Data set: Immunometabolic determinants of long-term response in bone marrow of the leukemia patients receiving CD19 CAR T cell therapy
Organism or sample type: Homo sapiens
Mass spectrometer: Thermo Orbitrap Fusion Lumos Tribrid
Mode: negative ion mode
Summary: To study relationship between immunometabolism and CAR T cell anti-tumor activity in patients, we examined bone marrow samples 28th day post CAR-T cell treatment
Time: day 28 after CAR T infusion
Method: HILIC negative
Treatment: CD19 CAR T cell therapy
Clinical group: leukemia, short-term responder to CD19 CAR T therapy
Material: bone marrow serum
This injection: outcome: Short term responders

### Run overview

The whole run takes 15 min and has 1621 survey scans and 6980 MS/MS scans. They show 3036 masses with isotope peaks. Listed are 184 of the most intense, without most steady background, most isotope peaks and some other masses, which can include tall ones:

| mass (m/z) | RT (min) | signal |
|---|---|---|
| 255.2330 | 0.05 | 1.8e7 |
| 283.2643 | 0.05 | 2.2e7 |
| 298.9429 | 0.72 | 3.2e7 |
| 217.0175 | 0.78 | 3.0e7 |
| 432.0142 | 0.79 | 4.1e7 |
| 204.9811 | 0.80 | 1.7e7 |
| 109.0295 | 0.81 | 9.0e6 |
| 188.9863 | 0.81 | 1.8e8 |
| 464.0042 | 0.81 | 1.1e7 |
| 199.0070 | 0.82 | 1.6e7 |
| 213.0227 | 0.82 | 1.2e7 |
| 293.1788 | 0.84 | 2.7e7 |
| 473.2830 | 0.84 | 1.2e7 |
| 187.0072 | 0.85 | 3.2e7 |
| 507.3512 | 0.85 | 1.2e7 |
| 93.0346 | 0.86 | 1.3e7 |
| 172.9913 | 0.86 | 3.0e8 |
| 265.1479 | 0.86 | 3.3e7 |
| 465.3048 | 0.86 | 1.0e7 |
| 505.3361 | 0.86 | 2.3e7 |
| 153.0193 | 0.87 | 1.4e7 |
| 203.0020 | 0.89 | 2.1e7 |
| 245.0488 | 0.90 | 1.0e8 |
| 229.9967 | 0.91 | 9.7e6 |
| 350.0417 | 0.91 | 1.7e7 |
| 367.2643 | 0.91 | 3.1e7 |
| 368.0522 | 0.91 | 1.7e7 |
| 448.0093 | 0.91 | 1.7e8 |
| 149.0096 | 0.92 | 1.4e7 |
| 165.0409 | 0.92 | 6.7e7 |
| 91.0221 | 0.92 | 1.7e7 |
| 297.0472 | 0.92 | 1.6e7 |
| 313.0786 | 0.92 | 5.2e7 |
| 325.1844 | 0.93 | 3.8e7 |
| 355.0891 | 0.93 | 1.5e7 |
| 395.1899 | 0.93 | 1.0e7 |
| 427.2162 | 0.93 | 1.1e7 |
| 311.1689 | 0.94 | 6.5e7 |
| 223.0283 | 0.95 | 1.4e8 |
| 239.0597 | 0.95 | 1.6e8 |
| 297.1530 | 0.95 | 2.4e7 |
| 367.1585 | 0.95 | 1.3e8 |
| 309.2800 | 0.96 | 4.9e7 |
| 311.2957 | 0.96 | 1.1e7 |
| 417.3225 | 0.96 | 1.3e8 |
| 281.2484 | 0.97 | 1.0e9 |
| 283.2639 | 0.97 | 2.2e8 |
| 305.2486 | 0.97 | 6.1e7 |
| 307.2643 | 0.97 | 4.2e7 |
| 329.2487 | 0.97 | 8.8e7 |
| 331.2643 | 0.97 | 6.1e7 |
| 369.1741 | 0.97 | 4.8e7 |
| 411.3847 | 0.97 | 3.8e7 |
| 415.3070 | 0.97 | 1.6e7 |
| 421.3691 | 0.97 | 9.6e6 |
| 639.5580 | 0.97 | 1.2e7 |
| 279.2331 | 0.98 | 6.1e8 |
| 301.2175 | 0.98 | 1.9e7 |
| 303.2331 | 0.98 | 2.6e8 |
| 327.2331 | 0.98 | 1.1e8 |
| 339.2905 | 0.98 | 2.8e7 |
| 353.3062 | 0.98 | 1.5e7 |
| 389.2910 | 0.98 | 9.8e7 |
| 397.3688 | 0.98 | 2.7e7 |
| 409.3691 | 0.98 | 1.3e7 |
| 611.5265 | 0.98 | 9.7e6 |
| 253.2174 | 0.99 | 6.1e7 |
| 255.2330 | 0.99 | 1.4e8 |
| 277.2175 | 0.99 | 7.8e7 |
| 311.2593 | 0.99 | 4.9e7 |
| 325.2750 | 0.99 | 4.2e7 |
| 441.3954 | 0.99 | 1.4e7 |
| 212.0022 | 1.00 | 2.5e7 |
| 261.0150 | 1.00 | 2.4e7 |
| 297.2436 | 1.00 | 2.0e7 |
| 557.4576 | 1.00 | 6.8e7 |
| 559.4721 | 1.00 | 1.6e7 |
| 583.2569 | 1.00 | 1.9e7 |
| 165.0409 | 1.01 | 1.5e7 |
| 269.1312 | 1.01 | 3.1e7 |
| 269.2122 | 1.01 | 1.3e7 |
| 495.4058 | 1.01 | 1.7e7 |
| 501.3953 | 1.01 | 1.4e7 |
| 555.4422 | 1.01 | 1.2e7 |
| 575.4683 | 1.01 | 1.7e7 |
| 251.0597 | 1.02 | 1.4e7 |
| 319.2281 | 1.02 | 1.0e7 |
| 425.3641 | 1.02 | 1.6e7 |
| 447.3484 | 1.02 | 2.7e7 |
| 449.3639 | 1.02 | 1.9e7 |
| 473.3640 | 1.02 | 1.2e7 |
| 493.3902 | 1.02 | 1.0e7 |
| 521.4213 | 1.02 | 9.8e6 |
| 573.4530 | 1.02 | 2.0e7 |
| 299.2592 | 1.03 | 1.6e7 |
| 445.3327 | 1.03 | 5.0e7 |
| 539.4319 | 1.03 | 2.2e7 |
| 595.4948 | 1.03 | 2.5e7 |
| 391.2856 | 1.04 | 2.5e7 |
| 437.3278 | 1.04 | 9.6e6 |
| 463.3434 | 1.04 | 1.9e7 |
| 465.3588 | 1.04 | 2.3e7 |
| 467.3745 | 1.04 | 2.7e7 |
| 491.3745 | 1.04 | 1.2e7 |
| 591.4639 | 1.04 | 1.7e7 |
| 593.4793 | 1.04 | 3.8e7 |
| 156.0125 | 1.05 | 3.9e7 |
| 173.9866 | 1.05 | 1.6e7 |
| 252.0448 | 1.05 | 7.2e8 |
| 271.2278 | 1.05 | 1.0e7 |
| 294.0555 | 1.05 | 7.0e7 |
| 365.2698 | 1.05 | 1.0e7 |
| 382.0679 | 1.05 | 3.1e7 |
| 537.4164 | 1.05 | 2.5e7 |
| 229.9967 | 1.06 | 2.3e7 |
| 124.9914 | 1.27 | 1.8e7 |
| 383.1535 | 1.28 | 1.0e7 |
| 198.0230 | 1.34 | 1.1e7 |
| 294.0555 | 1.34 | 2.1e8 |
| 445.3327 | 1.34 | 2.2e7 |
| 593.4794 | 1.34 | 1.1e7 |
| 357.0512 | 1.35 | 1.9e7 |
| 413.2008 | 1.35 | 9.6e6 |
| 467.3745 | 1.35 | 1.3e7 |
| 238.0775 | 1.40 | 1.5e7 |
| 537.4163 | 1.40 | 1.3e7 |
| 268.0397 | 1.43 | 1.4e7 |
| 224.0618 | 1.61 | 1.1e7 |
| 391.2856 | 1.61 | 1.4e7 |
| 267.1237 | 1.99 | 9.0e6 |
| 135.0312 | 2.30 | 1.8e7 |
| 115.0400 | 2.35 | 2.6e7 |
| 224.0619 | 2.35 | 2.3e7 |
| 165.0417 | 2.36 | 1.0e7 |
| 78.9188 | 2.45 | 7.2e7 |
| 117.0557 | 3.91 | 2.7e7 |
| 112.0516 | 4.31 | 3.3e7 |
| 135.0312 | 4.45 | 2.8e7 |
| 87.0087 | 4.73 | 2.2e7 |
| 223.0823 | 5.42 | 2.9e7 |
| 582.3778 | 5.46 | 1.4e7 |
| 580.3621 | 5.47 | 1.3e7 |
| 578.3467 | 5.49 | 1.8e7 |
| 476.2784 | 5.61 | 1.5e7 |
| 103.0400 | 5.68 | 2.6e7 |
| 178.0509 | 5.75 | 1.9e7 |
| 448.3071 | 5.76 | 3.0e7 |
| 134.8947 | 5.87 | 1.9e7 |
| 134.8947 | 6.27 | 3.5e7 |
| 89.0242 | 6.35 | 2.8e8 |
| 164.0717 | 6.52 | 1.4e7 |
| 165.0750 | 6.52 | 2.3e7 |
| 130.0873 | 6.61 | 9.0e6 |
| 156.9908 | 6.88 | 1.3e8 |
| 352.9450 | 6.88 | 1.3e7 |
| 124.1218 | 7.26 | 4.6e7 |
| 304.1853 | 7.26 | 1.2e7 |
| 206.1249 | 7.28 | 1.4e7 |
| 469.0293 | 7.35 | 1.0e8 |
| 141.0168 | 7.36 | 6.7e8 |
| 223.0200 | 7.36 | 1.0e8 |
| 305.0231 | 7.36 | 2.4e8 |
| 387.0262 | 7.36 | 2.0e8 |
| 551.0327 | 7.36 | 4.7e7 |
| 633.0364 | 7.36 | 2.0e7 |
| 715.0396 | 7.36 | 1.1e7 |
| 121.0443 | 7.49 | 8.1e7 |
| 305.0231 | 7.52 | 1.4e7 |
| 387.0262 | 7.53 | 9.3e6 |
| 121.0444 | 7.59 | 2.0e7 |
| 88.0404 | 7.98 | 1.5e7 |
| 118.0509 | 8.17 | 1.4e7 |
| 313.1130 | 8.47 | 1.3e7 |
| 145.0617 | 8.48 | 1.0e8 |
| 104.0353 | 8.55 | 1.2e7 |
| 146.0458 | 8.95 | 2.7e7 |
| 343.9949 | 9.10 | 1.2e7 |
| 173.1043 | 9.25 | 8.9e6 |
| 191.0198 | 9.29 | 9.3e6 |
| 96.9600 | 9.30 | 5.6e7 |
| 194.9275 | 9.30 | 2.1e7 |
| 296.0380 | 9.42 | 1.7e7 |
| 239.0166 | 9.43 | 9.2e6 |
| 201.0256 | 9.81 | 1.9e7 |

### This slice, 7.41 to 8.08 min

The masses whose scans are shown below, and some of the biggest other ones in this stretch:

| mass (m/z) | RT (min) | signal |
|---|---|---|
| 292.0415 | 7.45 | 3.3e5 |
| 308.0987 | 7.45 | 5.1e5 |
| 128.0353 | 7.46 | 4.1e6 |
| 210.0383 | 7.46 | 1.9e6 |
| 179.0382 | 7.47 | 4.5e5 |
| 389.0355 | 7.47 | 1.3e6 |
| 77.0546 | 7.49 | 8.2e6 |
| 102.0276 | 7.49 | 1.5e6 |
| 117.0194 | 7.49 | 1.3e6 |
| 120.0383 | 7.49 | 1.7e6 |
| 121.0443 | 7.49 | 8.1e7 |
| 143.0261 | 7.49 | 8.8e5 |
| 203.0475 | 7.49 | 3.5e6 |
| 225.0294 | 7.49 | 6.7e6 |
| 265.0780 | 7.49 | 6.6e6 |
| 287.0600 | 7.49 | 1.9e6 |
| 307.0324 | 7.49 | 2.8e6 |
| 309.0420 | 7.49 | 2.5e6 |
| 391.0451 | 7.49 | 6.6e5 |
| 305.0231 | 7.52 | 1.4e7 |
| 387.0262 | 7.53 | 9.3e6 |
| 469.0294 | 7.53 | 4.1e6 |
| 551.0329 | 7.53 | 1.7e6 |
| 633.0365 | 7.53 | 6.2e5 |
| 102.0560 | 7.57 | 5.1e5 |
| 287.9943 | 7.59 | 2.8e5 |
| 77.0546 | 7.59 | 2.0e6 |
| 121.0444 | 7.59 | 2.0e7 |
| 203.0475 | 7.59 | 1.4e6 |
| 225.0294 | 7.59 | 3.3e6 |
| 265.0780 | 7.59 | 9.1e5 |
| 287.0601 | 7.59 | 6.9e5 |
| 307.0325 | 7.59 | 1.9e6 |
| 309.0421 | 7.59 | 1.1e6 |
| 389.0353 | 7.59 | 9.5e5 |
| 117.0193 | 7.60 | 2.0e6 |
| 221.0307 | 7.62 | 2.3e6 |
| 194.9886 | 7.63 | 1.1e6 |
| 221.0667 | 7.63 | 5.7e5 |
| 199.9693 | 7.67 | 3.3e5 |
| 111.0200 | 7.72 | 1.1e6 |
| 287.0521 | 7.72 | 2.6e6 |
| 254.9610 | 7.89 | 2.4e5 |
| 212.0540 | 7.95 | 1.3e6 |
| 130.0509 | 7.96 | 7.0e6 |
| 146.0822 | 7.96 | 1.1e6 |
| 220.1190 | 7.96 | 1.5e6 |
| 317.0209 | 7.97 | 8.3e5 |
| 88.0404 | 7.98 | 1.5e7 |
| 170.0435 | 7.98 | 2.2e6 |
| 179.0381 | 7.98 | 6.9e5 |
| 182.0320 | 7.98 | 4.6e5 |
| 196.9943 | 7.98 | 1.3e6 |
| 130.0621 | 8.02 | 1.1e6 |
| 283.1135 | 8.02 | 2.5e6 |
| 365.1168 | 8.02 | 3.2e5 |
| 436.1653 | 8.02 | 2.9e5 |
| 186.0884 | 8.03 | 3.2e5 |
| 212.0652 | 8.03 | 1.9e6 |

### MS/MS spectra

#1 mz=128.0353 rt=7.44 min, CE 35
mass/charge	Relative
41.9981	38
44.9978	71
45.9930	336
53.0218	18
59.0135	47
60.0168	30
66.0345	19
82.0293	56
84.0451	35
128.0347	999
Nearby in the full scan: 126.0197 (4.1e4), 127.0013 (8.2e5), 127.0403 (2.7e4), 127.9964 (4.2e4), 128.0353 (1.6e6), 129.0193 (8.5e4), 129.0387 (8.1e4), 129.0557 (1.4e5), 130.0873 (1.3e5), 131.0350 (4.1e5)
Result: The ion is C5H6NO3-. Confidence 0.98. Likely class: Allyl-type 1,3-dipolar organic compounds.
Fragment ions: 128.0347 C5H6NO3- (precursor) | 84.0451 C4H6NO- | 82.0293 C4H4NO- | 66.0345 C4H4N- | 59.0135 C2H3O2- | 44.9978 CHO2- | 41.9981 CNO-

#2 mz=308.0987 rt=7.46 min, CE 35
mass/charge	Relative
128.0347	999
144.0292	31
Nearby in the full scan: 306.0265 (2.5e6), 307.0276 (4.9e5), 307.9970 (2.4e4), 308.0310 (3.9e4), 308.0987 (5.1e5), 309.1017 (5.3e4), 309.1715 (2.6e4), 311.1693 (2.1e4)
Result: Ion C11H18NO9-, likely [M-H]- of C11H19NO9; structure open. Confidence 0.92.
Structure candidates for C11H19NO9 [M-H]-, most likely first: NC(CCC(=O)OC1OC(CO)C(O)C(O)C1O)C(=O)O (21%) | NC(CCC(=O)OC(C=O)C(O)C(O)C(O)CO)C(=O)O (5%) | NC(CCC(=O)O)C(=O)OCC(O)C(O)C(O)C(O)C=O (5%) | other (69%)
Fragment ions: 128.0347 C5H6NO3-

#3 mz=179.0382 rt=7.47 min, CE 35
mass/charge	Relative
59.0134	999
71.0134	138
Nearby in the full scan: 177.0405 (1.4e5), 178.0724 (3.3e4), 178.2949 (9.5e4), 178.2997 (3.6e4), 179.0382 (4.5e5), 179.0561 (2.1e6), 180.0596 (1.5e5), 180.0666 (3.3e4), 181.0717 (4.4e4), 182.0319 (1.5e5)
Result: Ion C6H11O4S-, likely [M-H]- of C6H12O4S; structure open. Confidence 0.97. Likely class: Organooxygen compounds.
Fragment ions: 71.0134 C3H3O2- | 59.0134 C2H3O2-

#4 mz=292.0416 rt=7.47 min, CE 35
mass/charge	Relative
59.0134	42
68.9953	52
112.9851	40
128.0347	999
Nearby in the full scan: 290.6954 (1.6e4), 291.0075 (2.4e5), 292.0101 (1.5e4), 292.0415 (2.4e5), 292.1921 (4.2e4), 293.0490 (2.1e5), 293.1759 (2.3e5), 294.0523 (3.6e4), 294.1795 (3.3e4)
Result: Candidate ion formulas, none certain: C10H15NO5PS-, score 0.34. Small ions: 128.0347 C5H6NO3-.

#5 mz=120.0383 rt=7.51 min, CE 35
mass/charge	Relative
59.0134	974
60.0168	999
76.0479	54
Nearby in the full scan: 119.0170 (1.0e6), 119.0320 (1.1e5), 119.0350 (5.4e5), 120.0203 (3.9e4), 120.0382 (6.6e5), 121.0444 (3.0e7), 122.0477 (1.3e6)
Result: Precursor loses C2H4O2 to 60.0168.

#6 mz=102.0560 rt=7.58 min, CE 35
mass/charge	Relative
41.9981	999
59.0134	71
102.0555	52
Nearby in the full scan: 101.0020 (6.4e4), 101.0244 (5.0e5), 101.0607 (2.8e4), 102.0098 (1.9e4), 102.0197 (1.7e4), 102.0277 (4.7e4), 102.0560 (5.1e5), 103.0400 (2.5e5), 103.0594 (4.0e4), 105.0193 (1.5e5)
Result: Ion C4H8NO2-, likely [M-H]- of C4H9NO2; structure open. Confidence 0.93.
Structure candidates for C4H9NO2 [M-H]-, most likely first: 3-Aminobutanoic acid, CC(N)CC(=O)O (11%) | isopropylcarbamic acid, CC(C)NC(=O)O (4%) | n-Propyl carbamate, CCCOC(N)=O (4%) | 2-aminoethyl Acetate, CC(=O)OCCN (3%) | propan-2-yl carbamate, CC(C)OC(N)=O (3%) | other (75%)
Fragment ions: 102.0555 C4H8NO2- (precursor) | 59.0134 C2H3O2- | 41.9981 CNO-

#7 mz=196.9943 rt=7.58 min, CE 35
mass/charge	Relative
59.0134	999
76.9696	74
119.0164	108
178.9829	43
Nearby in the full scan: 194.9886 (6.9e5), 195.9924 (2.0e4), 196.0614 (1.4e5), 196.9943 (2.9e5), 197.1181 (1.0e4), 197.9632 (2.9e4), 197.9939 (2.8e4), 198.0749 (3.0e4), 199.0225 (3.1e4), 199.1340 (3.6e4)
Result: Candidate ion formulas, none certain: C5H9O4S2-, score 0.68. Top candidate: [M-H]- of C5H10O4S2. If C5H9O4S2-: peaks explained: 178.9829 C5H7O3S2-, 119.0164 C4H7O2S-, 76.9696 CHO2S-, 59.0134 C2H3O2-.

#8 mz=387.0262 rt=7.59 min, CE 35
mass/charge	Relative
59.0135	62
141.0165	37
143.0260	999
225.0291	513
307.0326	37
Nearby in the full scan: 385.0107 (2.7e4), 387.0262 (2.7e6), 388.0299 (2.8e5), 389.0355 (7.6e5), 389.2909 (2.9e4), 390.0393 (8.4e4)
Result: Likely salt cluster ion: C10H15O10Na4-. A better scan would help confirm this. Confidence 0.84.

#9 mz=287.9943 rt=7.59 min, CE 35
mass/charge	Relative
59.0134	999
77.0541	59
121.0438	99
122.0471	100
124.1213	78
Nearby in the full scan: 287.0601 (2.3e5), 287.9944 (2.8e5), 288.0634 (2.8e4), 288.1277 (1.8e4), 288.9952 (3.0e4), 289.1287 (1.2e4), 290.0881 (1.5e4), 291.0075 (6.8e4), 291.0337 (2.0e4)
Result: Candidate ion formulas, none certain: C8H8N3O5P2-, score 0.24. Small ions: 59.0134 C2H3O2-.

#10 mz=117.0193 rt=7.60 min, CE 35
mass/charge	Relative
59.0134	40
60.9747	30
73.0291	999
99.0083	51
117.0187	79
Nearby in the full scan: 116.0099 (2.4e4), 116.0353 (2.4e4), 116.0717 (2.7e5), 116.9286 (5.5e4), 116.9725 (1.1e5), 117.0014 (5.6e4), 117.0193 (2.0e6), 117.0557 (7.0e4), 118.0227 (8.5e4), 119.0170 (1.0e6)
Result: The ion is C4H5O4-. Confidence 1.00.
Fragment ions: 117.0187 C4H5O4- (precursor) | 99.0083 C4H3O3- | 73.0291 C3H5O2- | 59.0134 C2H3O2-

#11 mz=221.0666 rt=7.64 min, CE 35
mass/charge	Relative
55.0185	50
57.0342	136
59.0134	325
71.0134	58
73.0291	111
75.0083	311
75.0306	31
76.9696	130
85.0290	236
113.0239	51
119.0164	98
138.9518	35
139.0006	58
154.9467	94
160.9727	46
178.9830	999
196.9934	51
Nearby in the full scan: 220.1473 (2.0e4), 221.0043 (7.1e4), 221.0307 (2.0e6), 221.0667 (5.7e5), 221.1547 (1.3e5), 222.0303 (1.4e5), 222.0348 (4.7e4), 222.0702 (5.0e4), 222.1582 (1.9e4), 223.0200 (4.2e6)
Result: The ion is C8H13O7-. The spectrum may be mixed.

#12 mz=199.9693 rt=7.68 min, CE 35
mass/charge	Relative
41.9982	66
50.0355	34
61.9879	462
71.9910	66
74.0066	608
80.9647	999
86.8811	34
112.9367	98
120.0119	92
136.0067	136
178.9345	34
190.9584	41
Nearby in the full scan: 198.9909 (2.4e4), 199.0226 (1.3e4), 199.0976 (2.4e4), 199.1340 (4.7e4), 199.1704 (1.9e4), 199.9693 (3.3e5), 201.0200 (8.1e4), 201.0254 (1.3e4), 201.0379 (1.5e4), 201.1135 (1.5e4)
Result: The ion is C3H6NO5S2-. Confidence 1.00. Likely class: Carboxylic acids and derivatives.
Fragment ions: 136.0067 C3H6NO3S- | 120.0119 C3H6NO2S- | 112.9367 HO3S2- | 80.9647 HO3S- | 74.0066 C2H4NS- | 71.9910 C2H2NS- | 41.9982 CNO-

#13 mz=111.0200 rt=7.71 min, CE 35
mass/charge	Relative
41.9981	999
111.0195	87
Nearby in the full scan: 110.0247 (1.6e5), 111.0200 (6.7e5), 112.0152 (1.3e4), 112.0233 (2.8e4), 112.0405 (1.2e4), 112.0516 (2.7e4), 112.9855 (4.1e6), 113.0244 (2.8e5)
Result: The ion is C4H3N2O2-. Possibly formed in the source. Confidence 0.92.
Fragment ions: 111.0195 C4H3N2O2- (precursor) | 41.9981 CNO-

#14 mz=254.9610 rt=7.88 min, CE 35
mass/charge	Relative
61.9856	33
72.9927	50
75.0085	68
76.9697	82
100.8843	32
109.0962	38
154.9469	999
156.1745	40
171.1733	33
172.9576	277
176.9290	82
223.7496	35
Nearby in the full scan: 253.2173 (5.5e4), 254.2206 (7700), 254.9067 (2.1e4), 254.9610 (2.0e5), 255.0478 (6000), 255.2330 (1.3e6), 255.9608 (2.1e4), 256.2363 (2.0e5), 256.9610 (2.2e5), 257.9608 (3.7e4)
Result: Reads as inorganic or metal-containing ion. Confidence 0.80. The spectrum may be mixed.

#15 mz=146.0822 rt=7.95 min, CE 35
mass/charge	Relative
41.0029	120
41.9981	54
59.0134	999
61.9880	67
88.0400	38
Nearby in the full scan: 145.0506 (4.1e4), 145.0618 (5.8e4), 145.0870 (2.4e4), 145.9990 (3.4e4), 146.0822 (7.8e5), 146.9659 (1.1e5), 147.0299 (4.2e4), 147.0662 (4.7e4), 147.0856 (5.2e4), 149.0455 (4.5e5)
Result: Ion C6H12NO3-, likely [M-H]- of C6H13NO3; structure open. Confidence 0.97.
Structure candidates for C6H13NO3 [M-H]-, most likely first: oxibetaine, C[N+](C)(CCO)CC(=O)[O-] (15%) | 3-(3-hydroxypropylamino)propanoic acid, O=C(O)CCNCCCO (4%) | other (81%)
Fragment ions: 59.0134 C2H3O2- | 41.9981 CNO- | 41.0029 C2HO-

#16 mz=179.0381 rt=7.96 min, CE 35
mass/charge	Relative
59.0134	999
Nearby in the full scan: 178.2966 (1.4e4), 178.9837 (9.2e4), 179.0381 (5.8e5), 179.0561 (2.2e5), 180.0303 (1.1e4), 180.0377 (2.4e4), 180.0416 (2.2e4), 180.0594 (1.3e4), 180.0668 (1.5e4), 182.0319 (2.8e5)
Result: Ion C6H11O4S-, likely [M-H]- of C6H12O4S; structure open. Confidence 0.91.
Fragment ions: 59.0134 C2H3O2-

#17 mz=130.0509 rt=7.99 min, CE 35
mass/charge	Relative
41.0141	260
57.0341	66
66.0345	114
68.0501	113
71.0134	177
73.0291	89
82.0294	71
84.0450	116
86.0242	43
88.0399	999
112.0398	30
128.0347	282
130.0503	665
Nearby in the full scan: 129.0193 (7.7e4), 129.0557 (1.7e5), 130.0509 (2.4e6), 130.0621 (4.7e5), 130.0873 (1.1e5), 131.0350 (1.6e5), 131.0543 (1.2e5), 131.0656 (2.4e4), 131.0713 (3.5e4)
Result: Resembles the [M-H]- spectrum of Oxaceprol (CC(=O)N1CC(O)CC1C(=O)O, m/z 172.0615); the precursor differs by -C2H2O. Formula C5H9NO3, [M-H]-. Likely change: an acetyl group removed. The scaffold is a hypothesis.
Fragment ions: 130.0503 C5H8NO3- (precursor) | 112.0398 C5H6NO2- | 88.0399 C3H6NO2- | 86.0242 C3H4NO2- | 84.0450 C4H6NO- | 82.0294 C4H4NO- | 73.0291 C3H5O2- | 71.0134 C3H3O2- | 68.0501 C4H6N- | 66.0345 C4H4N- | 57.0341 C3H5O-

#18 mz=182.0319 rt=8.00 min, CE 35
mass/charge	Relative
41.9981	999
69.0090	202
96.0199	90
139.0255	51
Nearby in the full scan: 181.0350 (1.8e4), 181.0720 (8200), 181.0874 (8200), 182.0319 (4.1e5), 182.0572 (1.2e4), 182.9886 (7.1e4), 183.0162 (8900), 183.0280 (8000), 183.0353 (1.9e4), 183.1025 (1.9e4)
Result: Ion C5H4N5O3-, likely [M-H]- of C5H5N5O3; structure open. Confidence 0.99.
Structure candidates for C5H5N5O3 [M-H]-, most likely first: Spiroiminodihydantoin, NC1=NC2(NC(=O)NC2=O)C(=O)N1 (23%) | 5-amino-3,7-dihydropurine-2,6,8-trione, NC12NC(=O)N=C1NC(=O)NC2=O (12%) | 2-amino-4-hydroxy-1,9-dihydropurine-6,8-dione, NC1=NC2(O)NC(=O)N=C2C(=O)N1 (5%) | other (60%)
Fragment ions: 139.0255 C4H3N4O2- | 96.0199 C3H2N3O- | 69.0090 C2HN2O- | 41.9981 CNO-

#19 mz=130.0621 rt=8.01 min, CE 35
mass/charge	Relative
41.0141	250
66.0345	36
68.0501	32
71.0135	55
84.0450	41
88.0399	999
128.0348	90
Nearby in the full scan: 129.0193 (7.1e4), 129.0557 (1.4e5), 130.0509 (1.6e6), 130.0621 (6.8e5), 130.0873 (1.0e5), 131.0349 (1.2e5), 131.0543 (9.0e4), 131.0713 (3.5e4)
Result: The ion is C4H8N3O2-. Confidence 1.00. Likely class: Carboxylic acids and derivatives.
Fragment ions: 88.0399 C3H6NO2- | 71.0135 C3H3O2-

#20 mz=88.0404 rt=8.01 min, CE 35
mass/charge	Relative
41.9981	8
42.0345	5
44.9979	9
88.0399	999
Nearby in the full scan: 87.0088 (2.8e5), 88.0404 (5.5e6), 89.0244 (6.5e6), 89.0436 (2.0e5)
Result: The ion is C3H6NO2-. Confidence 1.00.
Fragment ions: 88.0399 C3H6NO2- (precursor) | 44.9979 CHO2- | 42.0345 C2H4N- | 41.9981 CNO-

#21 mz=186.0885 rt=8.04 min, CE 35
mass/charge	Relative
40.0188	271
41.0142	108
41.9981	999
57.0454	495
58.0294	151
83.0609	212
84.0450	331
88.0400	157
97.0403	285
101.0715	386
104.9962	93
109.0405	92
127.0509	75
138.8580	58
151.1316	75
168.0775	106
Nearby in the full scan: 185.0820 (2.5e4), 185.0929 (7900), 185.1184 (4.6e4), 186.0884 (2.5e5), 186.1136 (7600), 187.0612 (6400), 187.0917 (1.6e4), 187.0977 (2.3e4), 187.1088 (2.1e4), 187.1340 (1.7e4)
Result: Ion C7H12N3O3-, likely [M-H]- of C7H13N3O3; structure open. Confidence 0.99. Likely class: Carboxylic acids and derivatives.
Structure candidates for C7H13N3O3 [M-H]-, most likely first: 5-amino-2-(1-aminoethylideneamino)-5-oxopentanoic acid, CC(N)=NC(CCC(N)=O)C(=O)O (8%) | CC(=N)NC(=O)CCC(N)C(=O)O (in silico) (6%) | CC(N)=NCC(=O)NC(C)C(=O)O (in silico) (3%) | other (83%)
Fragment ions: 168.0775 C7H10N3O2- | 127.0509 C5H7N2O2- | 109.0405 C5H5N2O- | 101.0715 C4H9N2O- | 97.0403 C4H5N2O- | 88.0400 C3H6NO2- | 84.0450 C4H6NO- | 83.0609 C4H7N2- | 58.0294 C2H4NO- | 57.0454 C2H5N2- | 41.9981 CNO- | 40.0188 C2H2N-

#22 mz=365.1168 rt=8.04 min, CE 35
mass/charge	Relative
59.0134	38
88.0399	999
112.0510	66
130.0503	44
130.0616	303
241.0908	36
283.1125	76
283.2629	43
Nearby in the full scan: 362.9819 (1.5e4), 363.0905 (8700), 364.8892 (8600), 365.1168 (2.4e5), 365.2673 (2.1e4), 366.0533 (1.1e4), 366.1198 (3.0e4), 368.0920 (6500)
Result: Small ions: 112.0510 C4H6N3O-, 88.0399 C3H6NO2-.

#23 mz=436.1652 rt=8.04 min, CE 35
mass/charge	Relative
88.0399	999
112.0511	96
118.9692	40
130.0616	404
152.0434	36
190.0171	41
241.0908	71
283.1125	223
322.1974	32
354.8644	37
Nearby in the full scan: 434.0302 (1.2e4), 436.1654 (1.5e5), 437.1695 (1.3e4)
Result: Small ions: 112.0511 C4H6N3O-, 88.0399 C3H6NO2-.

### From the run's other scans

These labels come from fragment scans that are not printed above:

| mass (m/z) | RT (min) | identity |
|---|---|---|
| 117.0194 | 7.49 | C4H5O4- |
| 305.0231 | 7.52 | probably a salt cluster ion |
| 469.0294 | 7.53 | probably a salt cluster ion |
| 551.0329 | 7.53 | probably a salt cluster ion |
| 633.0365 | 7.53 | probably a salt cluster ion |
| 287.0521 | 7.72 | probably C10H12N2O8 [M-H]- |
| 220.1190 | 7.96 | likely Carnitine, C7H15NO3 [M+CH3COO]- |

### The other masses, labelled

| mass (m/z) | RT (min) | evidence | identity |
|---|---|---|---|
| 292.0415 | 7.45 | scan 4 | no label |
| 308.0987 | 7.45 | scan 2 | probably C11H19NO9 [M-H]- |
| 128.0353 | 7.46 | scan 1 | C5H6NO3- |
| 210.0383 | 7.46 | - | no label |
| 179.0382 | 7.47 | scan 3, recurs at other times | probably C6H12O4S [M-H]- (perhaps background, or a peak's tail) |
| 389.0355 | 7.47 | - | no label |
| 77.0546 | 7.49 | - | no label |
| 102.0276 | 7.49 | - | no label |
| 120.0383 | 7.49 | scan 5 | no label |
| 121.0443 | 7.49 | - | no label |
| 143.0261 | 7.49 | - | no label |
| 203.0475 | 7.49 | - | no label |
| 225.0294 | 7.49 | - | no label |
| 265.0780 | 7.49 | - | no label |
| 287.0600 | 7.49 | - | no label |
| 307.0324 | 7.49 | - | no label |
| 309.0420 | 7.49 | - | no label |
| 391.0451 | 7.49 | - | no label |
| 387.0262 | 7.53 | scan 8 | probably a salt cluster ion |
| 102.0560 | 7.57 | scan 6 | probably C4H9NO2 [M-H]- |
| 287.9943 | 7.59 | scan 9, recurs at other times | no label (perhaps background, or a peak's tail) |
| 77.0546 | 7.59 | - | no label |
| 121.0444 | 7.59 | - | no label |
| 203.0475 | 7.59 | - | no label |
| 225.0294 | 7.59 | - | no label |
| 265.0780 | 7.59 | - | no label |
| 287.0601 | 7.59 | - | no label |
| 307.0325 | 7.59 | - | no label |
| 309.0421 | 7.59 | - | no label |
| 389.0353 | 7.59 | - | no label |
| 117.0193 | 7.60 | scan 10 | C4H5O4- |
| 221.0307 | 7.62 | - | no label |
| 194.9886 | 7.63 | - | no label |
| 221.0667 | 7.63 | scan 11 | probably C8H13O7- (the spectrum may be mixed) |
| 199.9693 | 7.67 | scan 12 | C3H6NO5S2- |
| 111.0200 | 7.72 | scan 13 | probably C4H3N2O2- |
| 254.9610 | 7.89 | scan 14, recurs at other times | probably an inorganic or metal-containing ion (perhaps background, or a peak's tail) |
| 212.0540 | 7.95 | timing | probably [M-H+CH3COONa]- of the molecule that gives 130.0509 (C5H9NO3) |
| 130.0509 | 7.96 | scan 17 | probably C5H9NO3 [M-H]- |
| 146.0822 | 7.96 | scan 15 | probably C6H13NO3 [M-H]- |
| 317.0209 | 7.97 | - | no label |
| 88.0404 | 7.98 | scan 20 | C3H6NO2- |
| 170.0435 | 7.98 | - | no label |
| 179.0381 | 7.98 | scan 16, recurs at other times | probably C6H12O4S [M-H]- (perhaps background, or a peak's tail) |
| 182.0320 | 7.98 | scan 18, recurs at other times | probably C5H5N5O3 [M-H]- (perhaps background, or a peak's tail) |
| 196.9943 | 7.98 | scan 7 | no label |
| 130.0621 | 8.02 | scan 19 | C4H8N3O2- |
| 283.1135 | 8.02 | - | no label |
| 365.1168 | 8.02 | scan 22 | no label |
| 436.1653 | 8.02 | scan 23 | no label |
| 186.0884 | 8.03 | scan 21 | probably C7H13N3O3 [M-H]- |
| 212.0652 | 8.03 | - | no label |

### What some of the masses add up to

- At 7.96 min, 2 masses probably come from one molecule, C5H9NO3: 130.0509 [M-H]- and 212.0540 [M-H+CH3COONa]-.